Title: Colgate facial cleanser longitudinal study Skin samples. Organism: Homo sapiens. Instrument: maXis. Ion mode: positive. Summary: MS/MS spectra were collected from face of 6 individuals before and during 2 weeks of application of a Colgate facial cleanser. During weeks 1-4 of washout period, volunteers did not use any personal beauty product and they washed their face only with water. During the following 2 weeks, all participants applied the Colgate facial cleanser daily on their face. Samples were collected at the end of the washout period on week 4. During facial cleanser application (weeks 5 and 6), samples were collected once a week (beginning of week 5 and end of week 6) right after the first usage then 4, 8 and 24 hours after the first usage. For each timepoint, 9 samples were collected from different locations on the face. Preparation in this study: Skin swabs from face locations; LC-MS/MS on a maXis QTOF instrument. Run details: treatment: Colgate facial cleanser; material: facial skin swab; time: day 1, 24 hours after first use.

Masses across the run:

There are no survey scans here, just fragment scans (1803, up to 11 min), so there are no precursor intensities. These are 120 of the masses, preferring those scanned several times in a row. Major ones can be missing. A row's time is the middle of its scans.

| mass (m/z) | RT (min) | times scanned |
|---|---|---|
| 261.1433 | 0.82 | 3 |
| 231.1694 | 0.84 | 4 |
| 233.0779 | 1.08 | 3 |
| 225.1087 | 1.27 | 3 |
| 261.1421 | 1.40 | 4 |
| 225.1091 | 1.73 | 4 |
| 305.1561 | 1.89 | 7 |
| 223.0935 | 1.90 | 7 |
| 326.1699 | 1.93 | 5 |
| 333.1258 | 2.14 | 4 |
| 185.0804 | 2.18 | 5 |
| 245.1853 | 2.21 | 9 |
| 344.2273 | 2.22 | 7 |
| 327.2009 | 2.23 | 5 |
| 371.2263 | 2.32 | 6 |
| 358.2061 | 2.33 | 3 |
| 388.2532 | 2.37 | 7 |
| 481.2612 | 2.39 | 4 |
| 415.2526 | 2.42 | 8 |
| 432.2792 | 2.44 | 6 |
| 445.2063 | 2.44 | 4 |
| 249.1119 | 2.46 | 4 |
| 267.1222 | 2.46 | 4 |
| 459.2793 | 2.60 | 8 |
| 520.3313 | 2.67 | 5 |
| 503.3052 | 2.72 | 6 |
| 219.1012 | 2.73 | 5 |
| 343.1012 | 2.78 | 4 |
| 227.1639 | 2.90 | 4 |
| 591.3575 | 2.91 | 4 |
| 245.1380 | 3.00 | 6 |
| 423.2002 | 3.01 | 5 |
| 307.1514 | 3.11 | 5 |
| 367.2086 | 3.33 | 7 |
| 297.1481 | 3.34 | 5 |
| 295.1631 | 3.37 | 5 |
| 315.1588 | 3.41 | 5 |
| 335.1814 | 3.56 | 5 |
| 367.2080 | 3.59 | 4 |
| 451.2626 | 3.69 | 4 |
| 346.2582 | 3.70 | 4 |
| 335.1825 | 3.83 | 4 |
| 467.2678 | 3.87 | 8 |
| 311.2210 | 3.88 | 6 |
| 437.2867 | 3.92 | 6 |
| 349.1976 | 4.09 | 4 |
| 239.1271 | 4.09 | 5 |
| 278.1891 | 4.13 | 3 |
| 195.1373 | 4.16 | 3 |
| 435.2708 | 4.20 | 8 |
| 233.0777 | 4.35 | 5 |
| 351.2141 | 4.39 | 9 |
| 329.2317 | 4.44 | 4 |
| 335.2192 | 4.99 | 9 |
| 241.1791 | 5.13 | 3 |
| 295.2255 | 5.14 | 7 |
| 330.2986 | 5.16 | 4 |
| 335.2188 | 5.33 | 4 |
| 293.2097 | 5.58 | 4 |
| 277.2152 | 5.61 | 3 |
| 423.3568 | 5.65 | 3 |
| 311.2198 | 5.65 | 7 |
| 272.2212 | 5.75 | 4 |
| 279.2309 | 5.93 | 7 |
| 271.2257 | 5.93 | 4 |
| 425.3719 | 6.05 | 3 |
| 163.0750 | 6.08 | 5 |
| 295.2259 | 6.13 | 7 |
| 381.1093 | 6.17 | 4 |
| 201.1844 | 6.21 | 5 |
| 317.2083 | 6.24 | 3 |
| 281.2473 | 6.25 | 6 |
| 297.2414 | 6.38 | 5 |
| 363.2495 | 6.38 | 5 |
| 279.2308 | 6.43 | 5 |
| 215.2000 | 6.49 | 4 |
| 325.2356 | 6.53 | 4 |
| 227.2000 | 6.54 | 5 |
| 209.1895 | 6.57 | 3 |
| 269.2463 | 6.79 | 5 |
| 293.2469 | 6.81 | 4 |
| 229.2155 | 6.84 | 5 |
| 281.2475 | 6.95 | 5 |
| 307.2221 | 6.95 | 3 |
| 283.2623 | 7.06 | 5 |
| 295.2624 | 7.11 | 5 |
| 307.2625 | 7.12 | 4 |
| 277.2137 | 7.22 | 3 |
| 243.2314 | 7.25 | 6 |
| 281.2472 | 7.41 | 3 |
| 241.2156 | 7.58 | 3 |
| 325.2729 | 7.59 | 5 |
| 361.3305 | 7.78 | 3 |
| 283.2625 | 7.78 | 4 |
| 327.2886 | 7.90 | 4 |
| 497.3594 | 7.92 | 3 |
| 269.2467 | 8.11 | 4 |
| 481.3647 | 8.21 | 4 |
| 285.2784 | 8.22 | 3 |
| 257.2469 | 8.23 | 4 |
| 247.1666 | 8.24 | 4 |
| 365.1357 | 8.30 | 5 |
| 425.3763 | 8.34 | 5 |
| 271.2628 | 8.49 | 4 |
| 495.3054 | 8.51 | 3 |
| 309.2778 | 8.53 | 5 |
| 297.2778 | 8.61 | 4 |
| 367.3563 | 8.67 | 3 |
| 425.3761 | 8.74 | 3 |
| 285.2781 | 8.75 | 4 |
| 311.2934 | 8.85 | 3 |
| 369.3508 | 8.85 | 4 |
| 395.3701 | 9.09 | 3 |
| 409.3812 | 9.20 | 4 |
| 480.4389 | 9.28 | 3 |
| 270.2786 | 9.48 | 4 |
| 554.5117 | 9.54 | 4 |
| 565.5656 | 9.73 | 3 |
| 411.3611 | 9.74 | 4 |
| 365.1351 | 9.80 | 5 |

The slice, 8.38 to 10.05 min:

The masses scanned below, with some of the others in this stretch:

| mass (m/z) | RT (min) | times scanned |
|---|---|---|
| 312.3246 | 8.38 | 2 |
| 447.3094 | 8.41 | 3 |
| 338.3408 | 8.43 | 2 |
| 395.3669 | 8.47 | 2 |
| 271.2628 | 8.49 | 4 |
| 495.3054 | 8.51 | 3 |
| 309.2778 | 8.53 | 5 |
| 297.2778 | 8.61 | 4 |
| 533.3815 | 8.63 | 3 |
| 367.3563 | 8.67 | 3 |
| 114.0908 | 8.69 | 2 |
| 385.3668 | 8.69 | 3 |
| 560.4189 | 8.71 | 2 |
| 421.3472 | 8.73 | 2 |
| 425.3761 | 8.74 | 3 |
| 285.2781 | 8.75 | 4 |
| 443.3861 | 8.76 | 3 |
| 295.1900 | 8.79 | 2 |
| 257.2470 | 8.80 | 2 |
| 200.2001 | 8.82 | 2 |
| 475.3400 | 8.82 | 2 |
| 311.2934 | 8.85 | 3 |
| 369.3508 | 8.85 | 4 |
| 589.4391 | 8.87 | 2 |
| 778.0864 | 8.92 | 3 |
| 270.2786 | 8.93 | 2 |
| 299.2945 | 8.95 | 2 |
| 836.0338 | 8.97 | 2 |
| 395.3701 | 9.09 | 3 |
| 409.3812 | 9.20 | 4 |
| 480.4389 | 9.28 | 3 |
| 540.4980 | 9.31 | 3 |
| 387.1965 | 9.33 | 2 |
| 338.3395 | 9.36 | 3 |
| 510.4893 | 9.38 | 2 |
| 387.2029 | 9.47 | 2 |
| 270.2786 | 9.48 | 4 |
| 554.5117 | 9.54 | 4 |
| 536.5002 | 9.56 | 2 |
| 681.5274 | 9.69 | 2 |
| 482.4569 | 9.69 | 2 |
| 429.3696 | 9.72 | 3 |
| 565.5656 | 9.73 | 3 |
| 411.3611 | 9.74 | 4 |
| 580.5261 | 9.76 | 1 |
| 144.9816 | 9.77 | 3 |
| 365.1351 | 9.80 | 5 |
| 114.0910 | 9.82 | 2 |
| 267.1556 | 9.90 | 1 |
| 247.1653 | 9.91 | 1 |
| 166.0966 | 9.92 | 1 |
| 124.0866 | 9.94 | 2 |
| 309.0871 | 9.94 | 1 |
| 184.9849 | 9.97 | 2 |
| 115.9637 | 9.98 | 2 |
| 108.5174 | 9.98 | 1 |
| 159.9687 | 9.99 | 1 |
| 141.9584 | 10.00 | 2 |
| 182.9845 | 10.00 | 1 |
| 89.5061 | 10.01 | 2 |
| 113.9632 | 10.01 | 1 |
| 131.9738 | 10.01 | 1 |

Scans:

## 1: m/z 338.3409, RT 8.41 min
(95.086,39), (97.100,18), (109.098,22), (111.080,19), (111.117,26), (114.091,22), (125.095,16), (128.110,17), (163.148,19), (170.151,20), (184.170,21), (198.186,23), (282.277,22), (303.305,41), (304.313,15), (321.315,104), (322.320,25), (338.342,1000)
Ion C22H44NO+, likely [M+H]+ of C22H43NO; structure open. (p = 0.95).
Assigned peaks:
- 95.086 = C7H11+
- 97.100 = C7H13+
- 111.080 = C7H11O+
- 111.117 = C8H15+
- 114.091 = C6H12NO+
- 125.095 = C8H13O+
- 163.148 = C12H19+
- 184.170 = C11H22NO+
- 198.186 = C12H24NO+
- 282.277 = C18H36NO+
- 303.305 = C22H39+
- 321.315 = C22H41O+
- 338.342 = C22H44NO+ (precursor)

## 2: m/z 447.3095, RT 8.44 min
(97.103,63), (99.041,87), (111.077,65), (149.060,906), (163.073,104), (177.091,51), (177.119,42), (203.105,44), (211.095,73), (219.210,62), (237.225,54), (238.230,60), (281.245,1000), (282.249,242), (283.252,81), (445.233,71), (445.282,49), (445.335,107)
Ion C27H43O5+, likely [M+H]+ of C27H42O5; structure open. (p = 0.91).
Possible structures for C27H42O5 [M+H]+ (probability):
- CCCCCCC=CCCCCCCCC(=O)OCCOCCOC(=O)c1ccccc1 (in silico): 21%
- other: 79%
Assigned peaks:
- 149.060 = C9H9O2+
- 177.091 = C11H13O2+
- 203.105 = C13H15O2+
- 211.095 = C11H15O4+
- 219.210 = C16H27+
- 281.245 = C18H33O2+

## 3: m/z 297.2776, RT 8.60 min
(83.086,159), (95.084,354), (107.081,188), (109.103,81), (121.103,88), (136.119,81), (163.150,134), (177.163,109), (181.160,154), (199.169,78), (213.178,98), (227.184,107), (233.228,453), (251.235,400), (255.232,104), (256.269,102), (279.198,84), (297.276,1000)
Lipid FA 17:1 ethyl ester (C19H36O2, [M+H]+); chains and positions are not fixed. (p = 1.00).
Assigned peaks:
- 83.086 = C6H11+
- 95.084 = C7H11+
- 199.169 = C12H23O2+
- 233.228 = C17H29+
- 251.235 = C17H31O+
- 255.232 = C16H31O2+
- 297.276 = C19H37O2+ (precursor)

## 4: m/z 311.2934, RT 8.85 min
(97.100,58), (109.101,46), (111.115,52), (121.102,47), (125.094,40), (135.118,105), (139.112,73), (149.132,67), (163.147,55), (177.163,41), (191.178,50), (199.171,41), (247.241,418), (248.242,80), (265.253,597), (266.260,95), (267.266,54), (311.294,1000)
Ion C20H39O2+, likely [M+H]+ of C20H38O2; structure open. (p = 0.92).
Assigned peaks:
- 97.100 = C7H13+
- 109.101 = C8H13+
- 121.102 = C9H13+
- 135.118 = C10H15+
- 139.112 = C9H15O+
- 149.132 = C11H17+
- 163.147 = C12H19+
- 247.241 = C18H31+
- 265.253 = C18H33O+
- 267.266 = C18H35O+
- 311.294 = C20H39O2+ (precursor)

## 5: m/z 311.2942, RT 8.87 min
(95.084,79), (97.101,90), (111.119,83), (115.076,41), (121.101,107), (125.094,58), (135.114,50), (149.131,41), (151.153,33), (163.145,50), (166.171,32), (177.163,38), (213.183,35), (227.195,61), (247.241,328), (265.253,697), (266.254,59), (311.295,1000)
Ion C20H39O2+, likely [M+H]+ of C20H38O2; structure open. (p = 0.92).
Assigned peaks:
- 95.084 = C7H11+
- 97.101 = C7H13+
- 115.076 = C6H11O2+
- 121.101 = C9H13+
- 213.183 = C13H25O2+
- 247.241 = C18H31+
- 265.253 = C18H33O+

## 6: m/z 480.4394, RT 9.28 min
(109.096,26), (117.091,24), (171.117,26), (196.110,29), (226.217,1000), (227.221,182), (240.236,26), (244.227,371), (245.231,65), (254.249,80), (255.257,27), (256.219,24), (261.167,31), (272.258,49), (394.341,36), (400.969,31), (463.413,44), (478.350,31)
Composition C30H58NO3+; not identified further. (p = 0.98).
Assigned peaks:
- 226.217 = C14H28NO+
- 244.227 = C14H30NO2+
- 254.249 = C16H32NO+
- 272.258 = C16H34NO2+
- 463.413 = C30H55O3+

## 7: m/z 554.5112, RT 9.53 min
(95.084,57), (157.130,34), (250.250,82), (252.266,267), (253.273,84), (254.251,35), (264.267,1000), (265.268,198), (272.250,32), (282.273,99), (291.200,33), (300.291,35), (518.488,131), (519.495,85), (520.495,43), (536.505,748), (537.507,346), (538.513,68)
Ion C34H68NO4+, likely [M+H]+ of C34H67NO4; structure open. (p = 0.97).
Assigned peaks:
- 264.267 = C18H34N+
- 518.488 = C34H64NO2+
- 536.505 = C34H66NO3+

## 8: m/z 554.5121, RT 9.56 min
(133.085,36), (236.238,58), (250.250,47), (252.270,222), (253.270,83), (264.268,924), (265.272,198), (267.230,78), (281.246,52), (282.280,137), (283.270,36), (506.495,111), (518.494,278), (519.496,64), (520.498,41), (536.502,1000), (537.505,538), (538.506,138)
Ion C34H68NO4+, likely [M+H]+ of C34H67NO4; structure open. (p = 0.98). Class: Organooxygen compounds.
Assigned peaks:
- 236.238 = C16H30N+
- 250.250 = C17H32N+
- 252.270 = C17H34N+
- 264.268 = C18H34N+
- 267.230 = C17H31O2+
- 281.246 = C18H33O2+
- 282.280 = C18H36NO+
- 506.495 = C33H64NO2+
- 518.494 = C34H64NO2+
- 536.502 = C34H66NO3+

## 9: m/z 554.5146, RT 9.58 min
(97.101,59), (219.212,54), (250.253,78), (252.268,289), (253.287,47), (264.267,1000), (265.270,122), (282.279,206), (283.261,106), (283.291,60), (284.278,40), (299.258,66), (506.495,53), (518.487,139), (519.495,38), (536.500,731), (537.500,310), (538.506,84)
Ion C34H68NO4+, likely [M+H]+ of C34H67NO4; structure open. (p = 0.95). Class: Organooxygen compounds.
Assigned peaks:
- 97.101 = C7H13+
- 219.212 = C16H27+
- 250.253 = C17H32N+
- 252.268 = C17H34N+
- 253.287 = C18H37+
- 264.267 = C18H34N+
- 282.279 = C18H36NO+
- 283.261 = C18H35O2+
- 299.258 = C18H35O3+
- 506.495 = C33H64NO2+
- 536.500 = C34H66NO3+

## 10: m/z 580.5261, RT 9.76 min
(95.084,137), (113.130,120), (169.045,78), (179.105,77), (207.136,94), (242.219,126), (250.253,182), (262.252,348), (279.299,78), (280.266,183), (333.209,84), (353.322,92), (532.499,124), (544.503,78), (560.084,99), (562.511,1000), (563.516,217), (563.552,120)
Tentative composition C36H70NO4+.

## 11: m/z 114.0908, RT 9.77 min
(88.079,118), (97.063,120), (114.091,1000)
Composition C6H12NO+; not identified further. A better scan would help confirm this. (p = 0.97).
Assigned peaks:
- 97.063 = C6H9O+
- 114.091 = C6H12NO+ (precursor)

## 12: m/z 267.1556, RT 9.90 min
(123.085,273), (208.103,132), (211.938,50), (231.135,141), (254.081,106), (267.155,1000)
Tentative composition C13H24NaO4+. A better scan would help confirm this.

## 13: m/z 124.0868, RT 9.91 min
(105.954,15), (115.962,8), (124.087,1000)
Ion C6H10N3+, likely [M+H]+ of C6H9N3; structure open.

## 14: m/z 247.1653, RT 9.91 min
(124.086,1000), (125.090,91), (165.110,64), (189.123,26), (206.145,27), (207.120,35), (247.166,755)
Elutes with scan 13, and together they fit one molecule, C6H9N3, as [M+H]+ there and [2M+H]+ here. So this ion is probably C12H19N6+.
Assigned peaks:
- 124.086 = C6H10N3+
- 247.166 = C12H19N6+ (precursor)

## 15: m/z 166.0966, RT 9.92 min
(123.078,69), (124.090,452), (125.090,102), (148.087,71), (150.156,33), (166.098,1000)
Tentative composition C8H12N3O+. A better scan would help confirm this.

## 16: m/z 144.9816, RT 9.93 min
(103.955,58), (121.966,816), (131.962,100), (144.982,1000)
Reads as inorganic or metal-containing ion. (p = 0.80)

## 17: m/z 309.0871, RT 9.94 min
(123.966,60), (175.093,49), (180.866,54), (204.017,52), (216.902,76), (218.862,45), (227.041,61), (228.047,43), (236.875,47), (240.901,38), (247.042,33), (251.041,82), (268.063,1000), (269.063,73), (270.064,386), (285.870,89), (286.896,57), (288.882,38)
Tentative composition C17H14ClN4+. A better scan would help confirm this. (p = 0.84).
Assigned peaks:
- 268.063 = C15H11ClN3+

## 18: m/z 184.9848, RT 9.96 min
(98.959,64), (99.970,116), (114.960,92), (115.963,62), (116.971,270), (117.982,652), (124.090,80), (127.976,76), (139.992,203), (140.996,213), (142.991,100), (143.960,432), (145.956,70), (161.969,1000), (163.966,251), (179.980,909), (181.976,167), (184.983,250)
Reads as inorganic or metal-containing ion. (p = 0.80)

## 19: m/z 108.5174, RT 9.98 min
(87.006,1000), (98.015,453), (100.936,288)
Reads as inorganic or metal-containing ion. A better scan would help confirm this. (p = 0.78)

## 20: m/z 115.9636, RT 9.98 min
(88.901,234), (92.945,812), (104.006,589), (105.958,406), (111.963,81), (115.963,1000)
Reads as inorganic or metal-containing ion. A better scan would help confirm this. (p = 0.72)

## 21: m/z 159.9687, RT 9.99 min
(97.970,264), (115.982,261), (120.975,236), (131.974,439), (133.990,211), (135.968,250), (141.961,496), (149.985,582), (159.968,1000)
Tentative composition C4H2NO4S+. A better scan would help confirm this.

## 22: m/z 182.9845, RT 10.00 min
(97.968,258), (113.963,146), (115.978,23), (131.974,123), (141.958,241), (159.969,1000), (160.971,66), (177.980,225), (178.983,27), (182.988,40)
Reads as inorganic or metal-containing ion. (p = 0.80)

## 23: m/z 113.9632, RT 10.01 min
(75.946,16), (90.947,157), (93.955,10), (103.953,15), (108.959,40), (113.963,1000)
Reads as inorganic or metal-containing ion. (p = 0.80)

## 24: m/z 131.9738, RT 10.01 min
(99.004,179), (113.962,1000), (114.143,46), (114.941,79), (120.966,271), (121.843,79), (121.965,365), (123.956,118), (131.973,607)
Reads as inorganic or metal-containing ion. (p = 0.80)

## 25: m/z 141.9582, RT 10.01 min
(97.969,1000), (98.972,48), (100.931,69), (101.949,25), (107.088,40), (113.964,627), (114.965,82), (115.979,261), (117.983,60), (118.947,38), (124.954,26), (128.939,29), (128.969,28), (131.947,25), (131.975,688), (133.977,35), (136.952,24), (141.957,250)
Reads as inorganic or metal-containing ion. (p = 0.80)

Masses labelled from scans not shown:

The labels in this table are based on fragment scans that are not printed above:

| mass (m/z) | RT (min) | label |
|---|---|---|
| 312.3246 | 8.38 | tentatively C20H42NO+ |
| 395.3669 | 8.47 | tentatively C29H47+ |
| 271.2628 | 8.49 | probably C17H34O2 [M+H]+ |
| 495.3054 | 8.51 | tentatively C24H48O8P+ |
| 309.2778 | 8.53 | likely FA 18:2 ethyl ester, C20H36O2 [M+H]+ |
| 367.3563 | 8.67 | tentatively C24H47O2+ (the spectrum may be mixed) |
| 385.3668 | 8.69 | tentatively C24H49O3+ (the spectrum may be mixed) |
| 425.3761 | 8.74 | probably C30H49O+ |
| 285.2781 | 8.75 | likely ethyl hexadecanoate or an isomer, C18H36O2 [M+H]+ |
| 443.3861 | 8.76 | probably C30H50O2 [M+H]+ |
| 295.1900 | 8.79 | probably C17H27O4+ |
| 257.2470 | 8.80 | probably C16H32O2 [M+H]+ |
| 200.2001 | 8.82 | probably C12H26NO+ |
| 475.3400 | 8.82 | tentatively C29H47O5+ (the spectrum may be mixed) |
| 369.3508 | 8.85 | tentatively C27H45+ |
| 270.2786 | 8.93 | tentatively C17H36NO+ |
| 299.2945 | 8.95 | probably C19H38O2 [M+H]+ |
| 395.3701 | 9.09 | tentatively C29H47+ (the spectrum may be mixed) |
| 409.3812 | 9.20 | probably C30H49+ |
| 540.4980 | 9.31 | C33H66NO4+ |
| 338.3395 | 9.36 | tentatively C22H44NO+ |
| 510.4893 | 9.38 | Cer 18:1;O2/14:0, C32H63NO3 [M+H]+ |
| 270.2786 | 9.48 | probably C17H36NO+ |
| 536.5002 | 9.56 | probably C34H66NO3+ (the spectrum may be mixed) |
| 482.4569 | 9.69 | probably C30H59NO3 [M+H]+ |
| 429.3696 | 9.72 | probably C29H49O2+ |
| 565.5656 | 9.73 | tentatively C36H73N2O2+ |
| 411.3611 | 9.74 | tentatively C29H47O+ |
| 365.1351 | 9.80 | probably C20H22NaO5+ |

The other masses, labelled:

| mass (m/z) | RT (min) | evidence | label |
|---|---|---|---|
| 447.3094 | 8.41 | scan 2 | probably C27H42O5 [M+H]+ |
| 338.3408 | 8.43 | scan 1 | probably C22H43NO [M+H]+ |
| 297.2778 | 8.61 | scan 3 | FA 17:1 ethyl ester, C19H36O2 [M+H]+ |
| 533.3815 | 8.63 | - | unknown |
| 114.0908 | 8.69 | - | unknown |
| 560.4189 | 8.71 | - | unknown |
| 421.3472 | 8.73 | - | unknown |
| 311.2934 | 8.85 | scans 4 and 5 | probably C20H38O2 [M+H]+ |
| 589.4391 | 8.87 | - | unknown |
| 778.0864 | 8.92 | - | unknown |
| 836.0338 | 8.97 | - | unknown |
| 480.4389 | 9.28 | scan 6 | C30H58NO3+ |
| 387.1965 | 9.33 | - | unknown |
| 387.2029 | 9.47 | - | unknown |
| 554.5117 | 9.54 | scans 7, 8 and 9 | probably C34H67NO4 [M+H]+ |
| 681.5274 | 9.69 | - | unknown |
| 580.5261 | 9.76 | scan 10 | tentatively C36H70NO4+ |
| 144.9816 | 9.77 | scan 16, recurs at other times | probably an inorganic or metal-containing ion (perhaps background, or a peak's tail) |
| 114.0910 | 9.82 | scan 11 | probably C6H12NO+ |
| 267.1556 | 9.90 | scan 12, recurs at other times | tentatively C13H24NaO4+ (perhaps background, or a peak's tail) |
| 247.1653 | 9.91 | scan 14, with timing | probably [2M+H]+ of the molecule that gives 124.0866 (C6H9N3) |
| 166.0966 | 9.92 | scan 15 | tentatively C8H12N3O+ |
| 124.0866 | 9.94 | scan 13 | probably C6H9N3 [M+H]+ |
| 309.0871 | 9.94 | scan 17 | tentatively C17H14ClN4+ |
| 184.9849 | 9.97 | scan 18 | probably an inorganic or metal-containing ion |
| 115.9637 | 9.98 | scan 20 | probably an inorganic or metal-containing ion |
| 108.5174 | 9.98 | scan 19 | probably an inorganic or metal-containing ion |
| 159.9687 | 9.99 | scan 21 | tentatively C4H2NO4S+ |
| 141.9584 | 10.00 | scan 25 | probably an inorganic or metal-containing ion |
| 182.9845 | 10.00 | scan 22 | probably an inorganic or metal-containing ion |
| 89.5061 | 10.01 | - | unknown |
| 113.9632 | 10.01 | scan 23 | probably an inorganic or metal-containing ion |
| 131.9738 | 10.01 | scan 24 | probably an inorganic or metal-containing ion |

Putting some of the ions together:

- At 9.94 min, 2 masses probably come from one molecule, C6H9N3: 124.0866 [M+H]+ and 247.1653 [2M+H]+.